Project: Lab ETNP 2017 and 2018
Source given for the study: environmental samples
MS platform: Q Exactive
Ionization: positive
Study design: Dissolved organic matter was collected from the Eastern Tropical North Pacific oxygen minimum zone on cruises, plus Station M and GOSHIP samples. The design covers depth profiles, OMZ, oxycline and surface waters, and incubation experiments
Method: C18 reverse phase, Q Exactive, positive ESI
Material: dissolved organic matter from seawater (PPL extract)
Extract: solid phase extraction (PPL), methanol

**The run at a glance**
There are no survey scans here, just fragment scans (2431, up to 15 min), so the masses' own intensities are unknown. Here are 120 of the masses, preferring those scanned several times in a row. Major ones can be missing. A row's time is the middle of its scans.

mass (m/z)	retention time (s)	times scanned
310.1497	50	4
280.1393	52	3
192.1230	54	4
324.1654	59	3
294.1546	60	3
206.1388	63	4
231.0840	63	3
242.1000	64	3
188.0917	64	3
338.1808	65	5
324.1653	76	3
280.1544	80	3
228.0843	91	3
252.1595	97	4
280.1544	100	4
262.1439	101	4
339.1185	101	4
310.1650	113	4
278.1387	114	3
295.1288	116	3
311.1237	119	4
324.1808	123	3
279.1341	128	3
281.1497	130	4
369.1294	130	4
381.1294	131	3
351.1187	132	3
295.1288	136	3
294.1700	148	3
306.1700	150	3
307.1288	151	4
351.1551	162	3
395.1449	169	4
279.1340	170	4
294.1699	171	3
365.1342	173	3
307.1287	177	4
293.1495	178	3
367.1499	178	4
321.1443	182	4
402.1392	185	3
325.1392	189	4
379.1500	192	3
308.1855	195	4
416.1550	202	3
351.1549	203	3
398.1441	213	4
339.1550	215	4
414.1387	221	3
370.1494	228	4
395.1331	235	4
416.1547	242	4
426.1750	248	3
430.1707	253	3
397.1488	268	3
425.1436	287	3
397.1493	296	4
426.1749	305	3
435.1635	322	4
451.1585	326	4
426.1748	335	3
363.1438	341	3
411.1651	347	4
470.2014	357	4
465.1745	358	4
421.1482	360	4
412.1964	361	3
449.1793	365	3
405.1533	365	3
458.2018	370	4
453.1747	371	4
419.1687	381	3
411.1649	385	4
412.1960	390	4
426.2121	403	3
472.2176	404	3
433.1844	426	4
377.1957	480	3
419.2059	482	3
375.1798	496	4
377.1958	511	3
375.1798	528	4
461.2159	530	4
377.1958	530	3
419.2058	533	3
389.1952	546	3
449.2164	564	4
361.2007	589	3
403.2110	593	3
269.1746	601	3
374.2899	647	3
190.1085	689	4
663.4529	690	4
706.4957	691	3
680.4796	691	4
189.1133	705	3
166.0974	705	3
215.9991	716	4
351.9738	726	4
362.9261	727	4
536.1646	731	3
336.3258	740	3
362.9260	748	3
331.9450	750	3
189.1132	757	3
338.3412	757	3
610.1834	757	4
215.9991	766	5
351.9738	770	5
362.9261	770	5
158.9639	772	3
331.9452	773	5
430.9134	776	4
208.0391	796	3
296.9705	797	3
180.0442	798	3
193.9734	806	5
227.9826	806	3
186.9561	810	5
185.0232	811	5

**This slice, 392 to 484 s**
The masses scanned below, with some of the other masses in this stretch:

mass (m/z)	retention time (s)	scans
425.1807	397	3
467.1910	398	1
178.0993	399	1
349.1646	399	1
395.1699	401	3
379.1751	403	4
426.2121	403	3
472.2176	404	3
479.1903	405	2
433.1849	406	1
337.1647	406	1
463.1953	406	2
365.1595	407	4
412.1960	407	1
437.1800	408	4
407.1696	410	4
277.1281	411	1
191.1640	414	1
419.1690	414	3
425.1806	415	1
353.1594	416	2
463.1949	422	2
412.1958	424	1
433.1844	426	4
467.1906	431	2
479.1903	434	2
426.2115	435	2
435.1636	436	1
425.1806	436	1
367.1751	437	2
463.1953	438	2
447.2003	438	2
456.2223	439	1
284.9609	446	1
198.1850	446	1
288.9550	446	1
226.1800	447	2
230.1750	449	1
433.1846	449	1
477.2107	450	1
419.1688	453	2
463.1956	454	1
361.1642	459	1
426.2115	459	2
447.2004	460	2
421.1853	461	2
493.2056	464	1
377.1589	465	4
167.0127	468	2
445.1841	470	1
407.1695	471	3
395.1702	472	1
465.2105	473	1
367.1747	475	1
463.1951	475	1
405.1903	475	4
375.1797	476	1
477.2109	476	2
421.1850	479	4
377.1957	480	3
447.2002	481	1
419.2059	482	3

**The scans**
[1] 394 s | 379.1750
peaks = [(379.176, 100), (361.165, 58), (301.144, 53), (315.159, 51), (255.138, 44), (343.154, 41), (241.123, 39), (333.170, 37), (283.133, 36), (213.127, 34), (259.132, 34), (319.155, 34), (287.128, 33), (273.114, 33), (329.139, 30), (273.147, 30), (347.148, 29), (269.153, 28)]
The ion is C20H27O7+. Confidence 1.00.
Assigned peaks: 213.127 = C15H17O+; 241.123 = C16H17O2+; 255.138 = C17H19O2+; 259.132 = C16H19O3+; 269.153 = C18H21O2+; 283.133 = C18H19O3+; 287.128 = C17H19O4+; 301.144 = C18H21O4+; 315.159 = C19H23O4+; 329.139 = C19H21O5+; 333.170 = C19H25O5+; 343.154 = C20H23O5+; 347.148 = C19H23O6+; 361.165 = C20H25O6+; 379.176 = C20H27O7+ precursor

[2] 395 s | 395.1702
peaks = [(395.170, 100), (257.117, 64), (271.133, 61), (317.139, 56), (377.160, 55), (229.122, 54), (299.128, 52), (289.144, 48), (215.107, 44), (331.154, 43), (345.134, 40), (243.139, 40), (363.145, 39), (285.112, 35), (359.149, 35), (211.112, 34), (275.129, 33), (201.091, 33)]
The ion is C20H27O8+. Confidence 1.00.
Assigned peaks: 201.091 = C13H13O2+; 211.112 = C15H15O+; 215.107 = C14H15O2+; 229.122 = C15H17O2+; 243.139 = C16H19O2+; 257.117 = C16H17O3+; 271.133 = C17H19O3+; 275.129 = C16H19O4+; 285.112 = C17H17O4+; 289.144 = C17H21O4+; 299.128 = C18H19O4+; 317.139 = C18H21O5+; 331.154 = C19H23O5+; 345.134 = C19H21O6+; 359.149 = C20H23O6+; 377.160 = C20H25O7+; 395.170 = C20H27O8+ precursor

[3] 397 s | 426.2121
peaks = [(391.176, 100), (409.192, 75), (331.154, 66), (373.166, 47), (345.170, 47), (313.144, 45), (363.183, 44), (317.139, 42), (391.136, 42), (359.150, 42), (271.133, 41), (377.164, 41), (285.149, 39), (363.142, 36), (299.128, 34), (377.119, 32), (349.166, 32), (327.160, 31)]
Likely formula C21H28O8 ([M+NH4]+, ion C21H32NO8+). Confidence 0.95.
Assigned peaks: 285.149 = C18H21O3+; 299.128 = C18H19O4+; 313.144 = C19H21O4+; 317.139 = C18H21O5+; 327.160 = C20H23O4+; 331.154 = C19H23O5+; 345.170 = C20H25O5+; 349.166 = C19H25O6+; 391.176 = C21H27O7+

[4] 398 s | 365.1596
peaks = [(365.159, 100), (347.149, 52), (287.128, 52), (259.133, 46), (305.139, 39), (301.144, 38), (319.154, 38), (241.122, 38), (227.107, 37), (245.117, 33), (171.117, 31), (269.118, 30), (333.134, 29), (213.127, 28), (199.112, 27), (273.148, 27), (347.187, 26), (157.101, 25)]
The ion is C19H25O7+. Confidence 1.00.
Assigned peaks: 157.101 = C12H13+; 171.117 = C13H15+; 199.112 = C14H15O+; 213.127 = C15H17O+; 227.107 = C15H15O2+; 241.122 = C16H17O2+; 245.117 = C15H17O3+; 259.133 = C16H19O3+; 269.118 = C17H17O3+; 273.148 = C17H21O3+; 287.128 = C17H19O4+; 301.144 = C18H21O4+; 305.139 = C17H21O5+; 319.154 = C18H23O5+; 333.134 = C18H21O6+; 347.149 = C19H23O6+; 365.159 = C19H25O7+ precursor

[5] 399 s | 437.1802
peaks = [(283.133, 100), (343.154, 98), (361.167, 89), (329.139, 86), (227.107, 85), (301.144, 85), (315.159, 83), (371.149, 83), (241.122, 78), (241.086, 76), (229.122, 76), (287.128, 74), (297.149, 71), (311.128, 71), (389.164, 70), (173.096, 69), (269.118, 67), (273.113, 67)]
The ion is C22H29O9+. Confidence 0.93.
Assigned peaks: 173.096 = C12H13O+; 227.107 = C15H15O2+; 229.122 = C15H17O2+; 241.086 = C15H13O3+; 241.122 = C16H17O2+; 269.118 = C17H17O3+; 273.113 = C16H17O4+; 283.133 = C18H19O3+; 287.128 = C17H19O4+; 297.149 = C19H21O3+; 301.144 = C18H21O4+; 311.128 = C19H19O4+; 315.159 = C19H23O4+; 329.139 = C19H21O5+; 343.154 = C20H23O5+; 371.149 = C21H23O6+

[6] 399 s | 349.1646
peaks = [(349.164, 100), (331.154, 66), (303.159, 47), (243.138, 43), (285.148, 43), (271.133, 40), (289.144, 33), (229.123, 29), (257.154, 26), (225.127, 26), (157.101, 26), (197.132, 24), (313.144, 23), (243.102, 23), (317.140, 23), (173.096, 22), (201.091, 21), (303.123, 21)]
The ion is C19H25O6+. Confidence 1.00.
Assigned peaks: 157.101 = C12H13+; 173.096 = C12H13O+; 197.132 = C15H17+; 201.091 = C13H13O2+; 225.127 = C16H17O+; 229.123 = C15H17O2+; 243.102 = C15H15O3+; 243.138 = C16H19O2+; 257.154 = C17H21O2+; 271.133 = C17H19O3+; 285.148 = C18H21O3+; 289.144 = C17H21O4+; 303.123 = C17H19O5+; 303.159 = C18H23O4+; 313.144 = C19H21O4+; 331.154 = C19H23O5+; 349.164 = C19H25O6+ precursor

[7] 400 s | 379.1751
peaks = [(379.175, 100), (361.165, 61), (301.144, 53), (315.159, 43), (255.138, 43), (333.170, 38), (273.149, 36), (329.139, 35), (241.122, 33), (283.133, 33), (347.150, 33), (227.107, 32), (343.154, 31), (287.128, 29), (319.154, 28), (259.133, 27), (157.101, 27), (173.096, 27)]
The ion is C20H27O7+. Confidence 1.00.
Assigned peaks: 157.101 = C12H13+; 173.096 = C12H13O+; 227.107 = C15H15O2+; 241.122 = C16H17O2+; 255.138 = C17H19O2+; 259.133 = C16H19O3+; 273.149 = C17H21O3+; 283.133 = C18H19O3+; 287.128 = C17H19O4+; 301.144 = C18H21O4+; 315.159 = C19H23O4+; 319.154 = C18H23O5+; 329.139 = C19H21O5+; 333.170 = C19H25O5+; 343.154 = C20H23O5+; 361.165 = C20H25O6+; 379.175 = C20H27O7+ precursor

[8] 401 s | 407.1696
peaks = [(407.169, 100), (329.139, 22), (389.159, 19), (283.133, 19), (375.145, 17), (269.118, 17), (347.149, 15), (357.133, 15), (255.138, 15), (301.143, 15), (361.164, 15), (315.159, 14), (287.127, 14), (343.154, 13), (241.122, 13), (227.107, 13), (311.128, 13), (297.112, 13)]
The ion is C21H27O8+. Confidence 1.00.
Assigned peaks: 227.107 = C15H15O2+; 241.122 = C16H17O2+; 255.138 = C17H19O2+; 269.118 = C17H17O3+; 283.133 = C18H19O3+; 287.127 = C17H19O4+; 297.112 = C18H17O4+; 301.143 = C18H21O4+; 311.128 = C19H19O4+; 315.159 = C19H23O4+; 329.139 = C19H21O5+; 343.154 = C20H23O5+; 347.149 = C19H23O6+; 357.133 = C20H21O6+; 361.164 = C20H25O6+; 375.145 = C20H23O7+; 389.159 = C21H25O7+; 407.169 = C21H27O8+ precursor

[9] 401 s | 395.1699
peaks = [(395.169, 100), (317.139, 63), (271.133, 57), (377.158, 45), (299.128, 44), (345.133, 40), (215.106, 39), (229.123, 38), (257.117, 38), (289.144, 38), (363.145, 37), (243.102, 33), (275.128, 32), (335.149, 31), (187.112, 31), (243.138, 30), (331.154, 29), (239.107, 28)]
Likely formula C20H26O8 ([M+H]+, ion C20H27O8+). Confidence 0.96.
Assigned peaks: 187.112 = C13H15O+; 215.106 = C14H15O2+; 229.123 = C15H17O2+; 243.102 = C15H15O3+; 243.138 = C16H19O2+; 257.117 = C16H17O3+; 271.133 = C17H19O3+; 275.128 = C16H19O4+; 289.144 = C17H21O4+; 299.128 = C18H19O4+; 317.139 = C18H21O5+; 331.154 = C19H23O5+; 335.149 = C18H23O6+; 345.133 = C19H21O6+; 395.169 = C20H27O8+ precursor

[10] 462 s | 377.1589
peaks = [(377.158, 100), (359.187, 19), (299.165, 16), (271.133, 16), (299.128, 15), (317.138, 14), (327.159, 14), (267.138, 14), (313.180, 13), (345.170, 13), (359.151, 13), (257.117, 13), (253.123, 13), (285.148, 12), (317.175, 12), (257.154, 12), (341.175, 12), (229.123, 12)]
The ion is C20H25O7+. May be an in-source fragment. Confidence 1.00.
Assigned peaks: 229.123 = C15H17O2+; 253.123 = C17H17O2+; 257.117 = C16H17O3+; 257.154 = C17H21O2+; 267.138 = C18H19O2+; 271.133 = C17H19O3+; 285.148 = C18H21O3+; 299.128 = C18H19O4+; 299.165 = C19H23O3+; 317.138 = C18H21O5+; 377.158 = C20H25O7+ precursor

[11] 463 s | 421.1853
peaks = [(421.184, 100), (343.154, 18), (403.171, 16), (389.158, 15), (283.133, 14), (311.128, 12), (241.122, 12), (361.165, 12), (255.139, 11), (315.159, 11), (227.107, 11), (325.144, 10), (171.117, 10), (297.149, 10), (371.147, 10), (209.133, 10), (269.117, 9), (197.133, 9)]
Likely formula C22H28O8 ([M+H]+, ion C22H29O8+). Confidence 0.87.
Assigned peaks: 171.117 = C13H15+; 197.133 = C15H17+; 209.133 = C16H17+; 227.107 = C15H15O2+; 241.122 = C16H17O2+; 255.139 = C17H19O2+; 269.117 = C17H17O3+; 283.133 = C18H19O3+; 297.149 = C19H21O3+; 311.128 = C19H19O4+; 315.159 = C19H23O4+; 325.144 = C20H21O4+; 343.154 = C20H23O5+; 361.165 = C20H25O6+; 421.184 = C22H29O8+ precursor

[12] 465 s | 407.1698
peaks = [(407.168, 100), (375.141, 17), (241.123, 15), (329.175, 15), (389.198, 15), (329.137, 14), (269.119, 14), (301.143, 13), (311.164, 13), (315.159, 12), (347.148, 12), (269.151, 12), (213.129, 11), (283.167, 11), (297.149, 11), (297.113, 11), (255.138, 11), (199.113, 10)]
Likely formula C21H26O8 ([M+H]+, ion C21H27O8+). Confidence 0.87.
Assigned peaks: 199.113 = C14H15O+; 241.123 = C16H17O2+; 255.138 = C17H19O2+; 297.113 = C18H17O4+; 297.149 = C19H21O3+; 301.143 = C18H21O4+; 311.164 = C20H23O3+; 315.159 = C19H23O4+; 329.137 = C19H21O5+; 329.175 = C20H25O4+; 407.168 = C21H27O8+ precursor
Possible structures for C21H26O8 [M+H]+ (probability): Ailantinol A, COC(=O)C(C)C1CC(=O)OC2CC3C(C)=CC(=O)C(O)C3(C)C3C(=O)OCC213 0.10; something else 0.90

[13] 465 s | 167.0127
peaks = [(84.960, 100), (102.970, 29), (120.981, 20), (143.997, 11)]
Likely inorganic or metal-containing ion. Confidence 0.80.

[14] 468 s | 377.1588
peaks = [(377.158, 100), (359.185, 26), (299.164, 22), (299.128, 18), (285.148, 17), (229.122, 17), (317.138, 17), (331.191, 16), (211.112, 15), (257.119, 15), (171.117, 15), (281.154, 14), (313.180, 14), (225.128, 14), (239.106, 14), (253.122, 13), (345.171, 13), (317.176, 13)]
The ion is C20H25O7+. May be an in-source fragment. Confidence 1.00.
Assigned peaks: 171.117 = C13H15+; 211.112 = C15H15O+; 225.128 = C16H17O+; 229.122 = C15H17O2+; 239.106 = C16H15O2+; 253.122 = C17H17O2+; 281.154 = C19H21O2+; 285.148 = C18H21O3+; 299.128 = C18H19O4+; 299.164 = C19H23O3+; 317.138 = C18H21O5+; 377.158 = C20H25O7+ precursor

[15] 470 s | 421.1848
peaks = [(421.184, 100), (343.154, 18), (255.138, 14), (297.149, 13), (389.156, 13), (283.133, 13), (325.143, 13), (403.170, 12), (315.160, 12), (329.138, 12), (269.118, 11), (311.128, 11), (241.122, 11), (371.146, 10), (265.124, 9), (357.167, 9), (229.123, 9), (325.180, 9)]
Likely formula C22H28O8 ([M+H]+, ion C22H29O8+). Confidence 0.87.
Assigned peaks: 229.123 = C15H17O2+; 241.122 = C16H17O2+; 255.138 = C17H19O2+; 269.118 = C17H17O3+; 283.133 = C18H19O3+; 297.149 = C19H21O3+; 311.128 = C19H19O4+; 315.160 = C19H23O4+; 325.143 = C20H21O4+; 325.180 = C21H25O3+; 329.138 = C19H21O5+; 343.154 = C20H23O5+; 421.184 = C22H29O8+ precursor

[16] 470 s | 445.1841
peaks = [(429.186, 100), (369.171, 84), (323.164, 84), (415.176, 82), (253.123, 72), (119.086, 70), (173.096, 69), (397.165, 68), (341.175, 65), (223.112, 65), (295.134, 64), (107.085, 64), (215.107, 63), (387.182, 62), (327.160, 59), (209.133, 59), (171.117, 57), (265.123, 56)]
Ion formula probably C22H30NaO8+. This ion alone may not settle the call. Confidence 0.56.
Assigned peaks: 107.085 = C8H11+; 119.086 = C9H11+; 171.117 = C13H15+; 173.096 = C12H13O+; 209.133 = C16H17+; 215.107 = C14H15O2+; 223.112 = C16H15O+; 253.123 = C17H17O2+; 323.164 = C21H23O3+; 327.160 = C20H23O4+; 341.175 = C21H25O4+; 369.171 = C22H25O5+

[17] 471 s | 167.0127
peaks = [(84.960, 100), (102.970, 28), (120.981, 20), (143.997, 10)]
Likely inorganic or metal-containing ion. Confidence 0.80.

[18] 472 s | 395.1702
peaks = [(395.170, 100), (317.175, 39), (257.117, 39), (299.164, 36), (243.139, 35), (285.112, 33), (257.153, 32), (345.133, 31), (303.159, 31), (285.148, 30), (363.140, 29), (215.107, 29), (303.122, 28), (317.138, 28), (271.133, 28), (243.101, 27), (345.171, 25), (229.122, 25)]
Likely formula C20H26O8 ([M+H]+, ion C20H27O8+). Confidence 0.88.
Assigned peaks: 215.107 = C14H15O2+; 229.122 = C15H17O2+; 243.101 = C15H15O3+; 243.139 = C16H19O2+; 257.117 = C16H17O3+; 257.153 = C17H21O2+; 271.133 = C17H19O3+; 285.112 = C17H17O4+; 285.148 = C18H21O3+; 299.164 = C19H23O3+; 303.122 = C17H19O5+; 303.159 = C18H23O4+; 317.138 = C18H21O5+; 317.175 = C19H25O4+; 345.133 = C19H21O6+; 395.170 = C20H27O8+ precursor

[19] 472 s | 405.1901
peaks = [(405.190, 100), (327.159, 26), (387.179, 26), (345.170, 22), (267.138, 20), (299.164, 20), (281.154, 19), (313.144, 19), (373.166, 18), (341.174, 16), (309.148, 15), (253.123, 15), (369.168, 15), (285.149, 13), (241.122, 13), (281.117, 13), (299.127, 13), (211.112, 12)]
Likely formula C22H28O7 ([M+H]+, ion C22H29O7+). Confidence 0.84.
Assigned peaks: 211.112 = C15H15O+; 241.122 = C16H17O2+; 267.138 = C18H19O2+; 281.154 = C19H21O2+; 285.149 = C18H21O3+; 299.127 = C18H19O4+; 299.164 = C19H23O3+; 309.148 = C20H21O3+; 313.144 = C19H21O4+; 327.159 = C20H23O4+; 341.174 = C21H25O4+; 345.170 = C20H25O5+; 405.190 = C22H29O7+ precursor

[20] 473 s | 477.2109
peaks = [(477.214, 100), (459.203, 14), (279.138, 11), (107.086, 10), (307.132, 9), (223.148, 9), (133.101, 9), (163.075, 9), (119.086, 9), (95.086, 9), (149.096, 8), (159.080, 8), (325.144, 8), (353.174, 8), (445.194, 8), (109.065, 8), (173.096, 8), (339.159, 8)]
Ion formula probably C25H33O9+. Confidence 0.54.
Assigned peaks: 95.086 = C7H11+; 107.086 = C8H11+; 109.065 = C7H9O+; 119.086 = C9H11+; 133.101 = C10H13+; 149.096 = C10H13O+; 159.080 = C11H11O+; 163.075 = C10H11O2+; 173.096 = C12H13O+; 223.148 = C17H19+; 279.138 = C19H19O2+; 325.144 = C20H21O4+; 339.159 = C21H23O4+; 353.174 = C22H25O4+; 477.214 = C25H33O9+ precursor

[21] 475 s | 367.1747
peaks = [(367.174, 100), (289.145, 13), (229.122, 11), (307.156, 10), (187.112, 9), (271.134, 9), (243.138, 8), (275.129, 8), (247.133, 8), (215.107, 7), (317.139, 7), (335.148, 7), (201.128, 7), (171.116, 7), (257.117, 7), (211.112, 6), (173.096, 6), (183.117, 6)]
Likely formula C19H26O7 ([M+H]+, ion C19H27O7+). Confidence 0.94.
Assigned peaks: 171.116 = C13H15+; 173.096 = C12H13O+; 183.117 = C14H15+; 187.112 = C13H15O+; 201.128 = C14H17O+; 215.107 = C14H15O2+; 229.122 = C15H17O2+; 243.138 = C16H19O2+; 247.133 = C15H19O3+; 257.117 = C16H17O3+; 271.134 = C17H19O3+; 317.139 = C18H21O5+; 335.148 = C18H23O6+; 367.174 = C19H27O7+ precursor

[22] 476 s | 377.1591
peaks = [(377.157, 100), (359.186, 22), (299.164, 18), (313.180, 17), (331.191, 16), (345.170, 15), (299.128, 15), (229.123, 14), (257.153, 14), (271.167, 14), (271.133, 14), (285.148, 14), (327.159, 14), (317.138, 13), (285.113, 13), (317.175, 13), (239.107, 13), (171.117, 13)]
The ion is C20H25O7+. May be an in-source fragment. Confidence 1.00.
Assigned peaks: 171.117 = C13H15+; 229.123 = C15H17O2+; 239.107 = C16H15O2+; 257.153 = C17H21O2+; 271.133 = C17H19O3+; 285.113 = C17H17O4+; 285.148 = C18H21O3+; 299.128 = C18H19O4+; 299.164 = C19H23O3+; 317.138 = C18H21O5+; 377.157 = C20H25O7+ precursor

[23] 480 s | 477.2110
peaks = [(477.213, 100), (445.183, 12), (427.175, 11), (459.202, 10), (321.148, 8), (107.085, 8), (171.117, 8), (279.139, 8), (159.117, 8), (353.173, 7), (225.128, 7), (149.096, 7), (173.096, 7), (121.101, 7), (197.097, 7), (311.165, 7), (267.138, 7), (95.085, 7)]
Ion formula probably C25H33O9+. Confidence 0.57.
Assigned peaks: 95.085 = C7H11+; 107.085 = C8H11+; 121.101 = C9H13+; 149.096 = C10H13O+; 159.117 = C12H15+; 171.117 = C13H15+; 173.096 = C12H13O+; 197.097 = C14H13O+; 225.128 = C16H17O+; 267.138 = C18H19O2+; 279.139 = C19H19O2+; 311.165 = C20H23O3+; 427.175 = C24H27O7+; 459.202 = C25H31O8+; 477.213 = C25H33O9+ precursor

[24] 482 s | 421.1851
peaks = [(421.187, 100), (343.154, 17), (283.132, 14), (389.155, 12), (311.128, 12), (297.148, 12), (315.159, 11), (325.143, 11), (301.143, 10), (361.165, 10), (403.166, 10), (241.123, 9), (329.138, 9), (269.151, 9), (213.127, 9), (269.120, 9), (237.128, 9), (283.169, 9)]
Likely formula C22H28O8 ([M+H]+, ion C22H29O8+). Confidence 0.88.
Assigned peaks: 213.127 = C15H17O+; 237.128 = C17H17O+; 241.123 = C16H17O2+; 283.132 = C18H19O3+; 283.169 = C19H23O2+; 297.148 = C19H21O3+; 301.143 = C18H21O4+; 311.128 = C19H19O4+; 315.159 = C19H23O4+; 325.143 = C20H21O4+; 329.138 = C19H21O5+; 343.154 = C20H23O5+; 361.165 = C20H25O6+; 421.187 = C22H29O8+ precursor

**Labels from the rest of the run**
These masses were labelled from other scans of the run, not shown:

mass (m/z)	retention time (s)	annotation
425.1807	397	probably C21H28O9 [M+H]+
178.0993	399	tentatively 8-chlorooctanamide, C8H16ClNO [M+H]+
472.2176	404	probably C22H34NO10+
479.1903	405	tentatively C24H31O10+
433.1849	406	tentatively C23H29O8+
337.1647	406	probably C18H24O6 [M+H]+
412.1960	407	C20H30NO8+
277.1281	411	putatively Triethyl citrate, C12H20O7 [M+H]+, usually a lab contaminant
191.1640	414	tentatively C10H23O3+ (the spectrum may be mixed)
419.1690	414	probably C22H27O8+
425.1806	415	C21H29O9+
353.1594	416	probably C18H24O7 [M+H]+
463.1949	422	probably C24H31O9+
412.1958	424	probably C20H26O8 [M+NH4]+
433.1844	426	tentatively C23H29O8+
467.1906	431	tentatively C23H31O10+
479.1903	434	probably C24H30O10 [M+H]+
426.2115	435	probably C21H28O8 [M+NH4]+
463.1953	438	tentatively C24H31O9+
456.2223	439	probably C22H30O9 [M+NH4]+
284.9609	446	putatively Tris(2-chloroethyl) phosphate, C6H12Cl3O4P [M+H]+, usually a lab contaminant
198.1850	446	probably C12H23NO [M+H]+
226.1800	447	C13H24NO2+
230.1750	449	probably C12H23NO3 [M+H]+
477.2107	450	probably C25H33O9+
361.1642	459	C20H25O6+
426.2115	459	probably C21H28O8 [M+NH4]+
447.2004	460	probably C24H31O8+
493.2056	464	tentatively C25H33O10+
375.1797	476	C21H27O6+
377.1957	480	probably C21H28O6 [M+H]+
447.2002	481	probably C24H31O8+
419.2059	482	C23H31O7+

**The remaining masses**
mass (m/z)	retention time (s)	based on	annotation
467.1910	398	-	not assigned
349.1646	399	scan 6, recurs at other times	C19H25O6+ (perhaps background, or a peak's tail)
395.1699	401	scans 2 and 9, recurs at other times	probably C20H26O8 [M+H]+ (perhaps background, or a peak's tail)
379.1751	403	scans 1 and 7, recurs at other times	C20H27O7+ (perhaps background, or a peak's tail)
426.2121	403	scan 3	probably C21H28O8 [M+NH4]+
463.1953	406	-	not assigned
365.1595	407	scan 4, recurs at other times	C19H25O7+ (perhaps background, or a peak's tail)
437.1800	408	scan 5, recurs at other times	C22H29O9+ (perhaps background, or a peak's tail)
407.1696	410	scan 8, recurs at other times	C21H27O8+ (perhaps background, or a peak's tail)
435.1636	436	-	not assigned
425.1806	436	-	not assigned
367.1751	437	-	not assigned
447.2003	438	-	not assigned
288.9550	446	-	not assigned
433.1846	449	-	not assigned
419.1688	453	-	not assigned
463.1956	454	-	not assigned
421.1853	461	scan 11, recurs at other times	probably C22H28O8 [M+H]+ (perhaps background, or a peak's tail)
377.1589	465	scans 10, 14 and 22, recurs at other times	C20H25O7+ (perhaps background, or a peak's tail)
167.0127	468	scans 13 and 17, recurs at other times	probably an inorganic or metal-containing ion (perhaps background, or a peak's tail)
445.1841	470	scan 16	tentatively C22H30NaO8+
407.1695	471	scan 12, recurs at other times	probably C21H26O8 [M+H]+ (perhaps background, or a peak's tail)
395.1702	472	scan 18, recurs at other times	probably C20H26O8 [M+H]+ (perhaps background, or a peak's tail)
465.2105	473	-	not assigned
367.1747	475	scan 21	probably C19H26O7 [M+H]+
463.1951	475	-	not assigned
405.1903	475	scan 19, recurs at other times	probably C22H28O7 [M+H]+ (perhaps background, or a peak's tail)
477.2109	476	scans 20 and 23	tentatively C25H33O9+
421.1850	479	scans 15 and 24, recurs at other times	probably C22H28O8 [M+H]+ (perhaps background, or a peak's tail)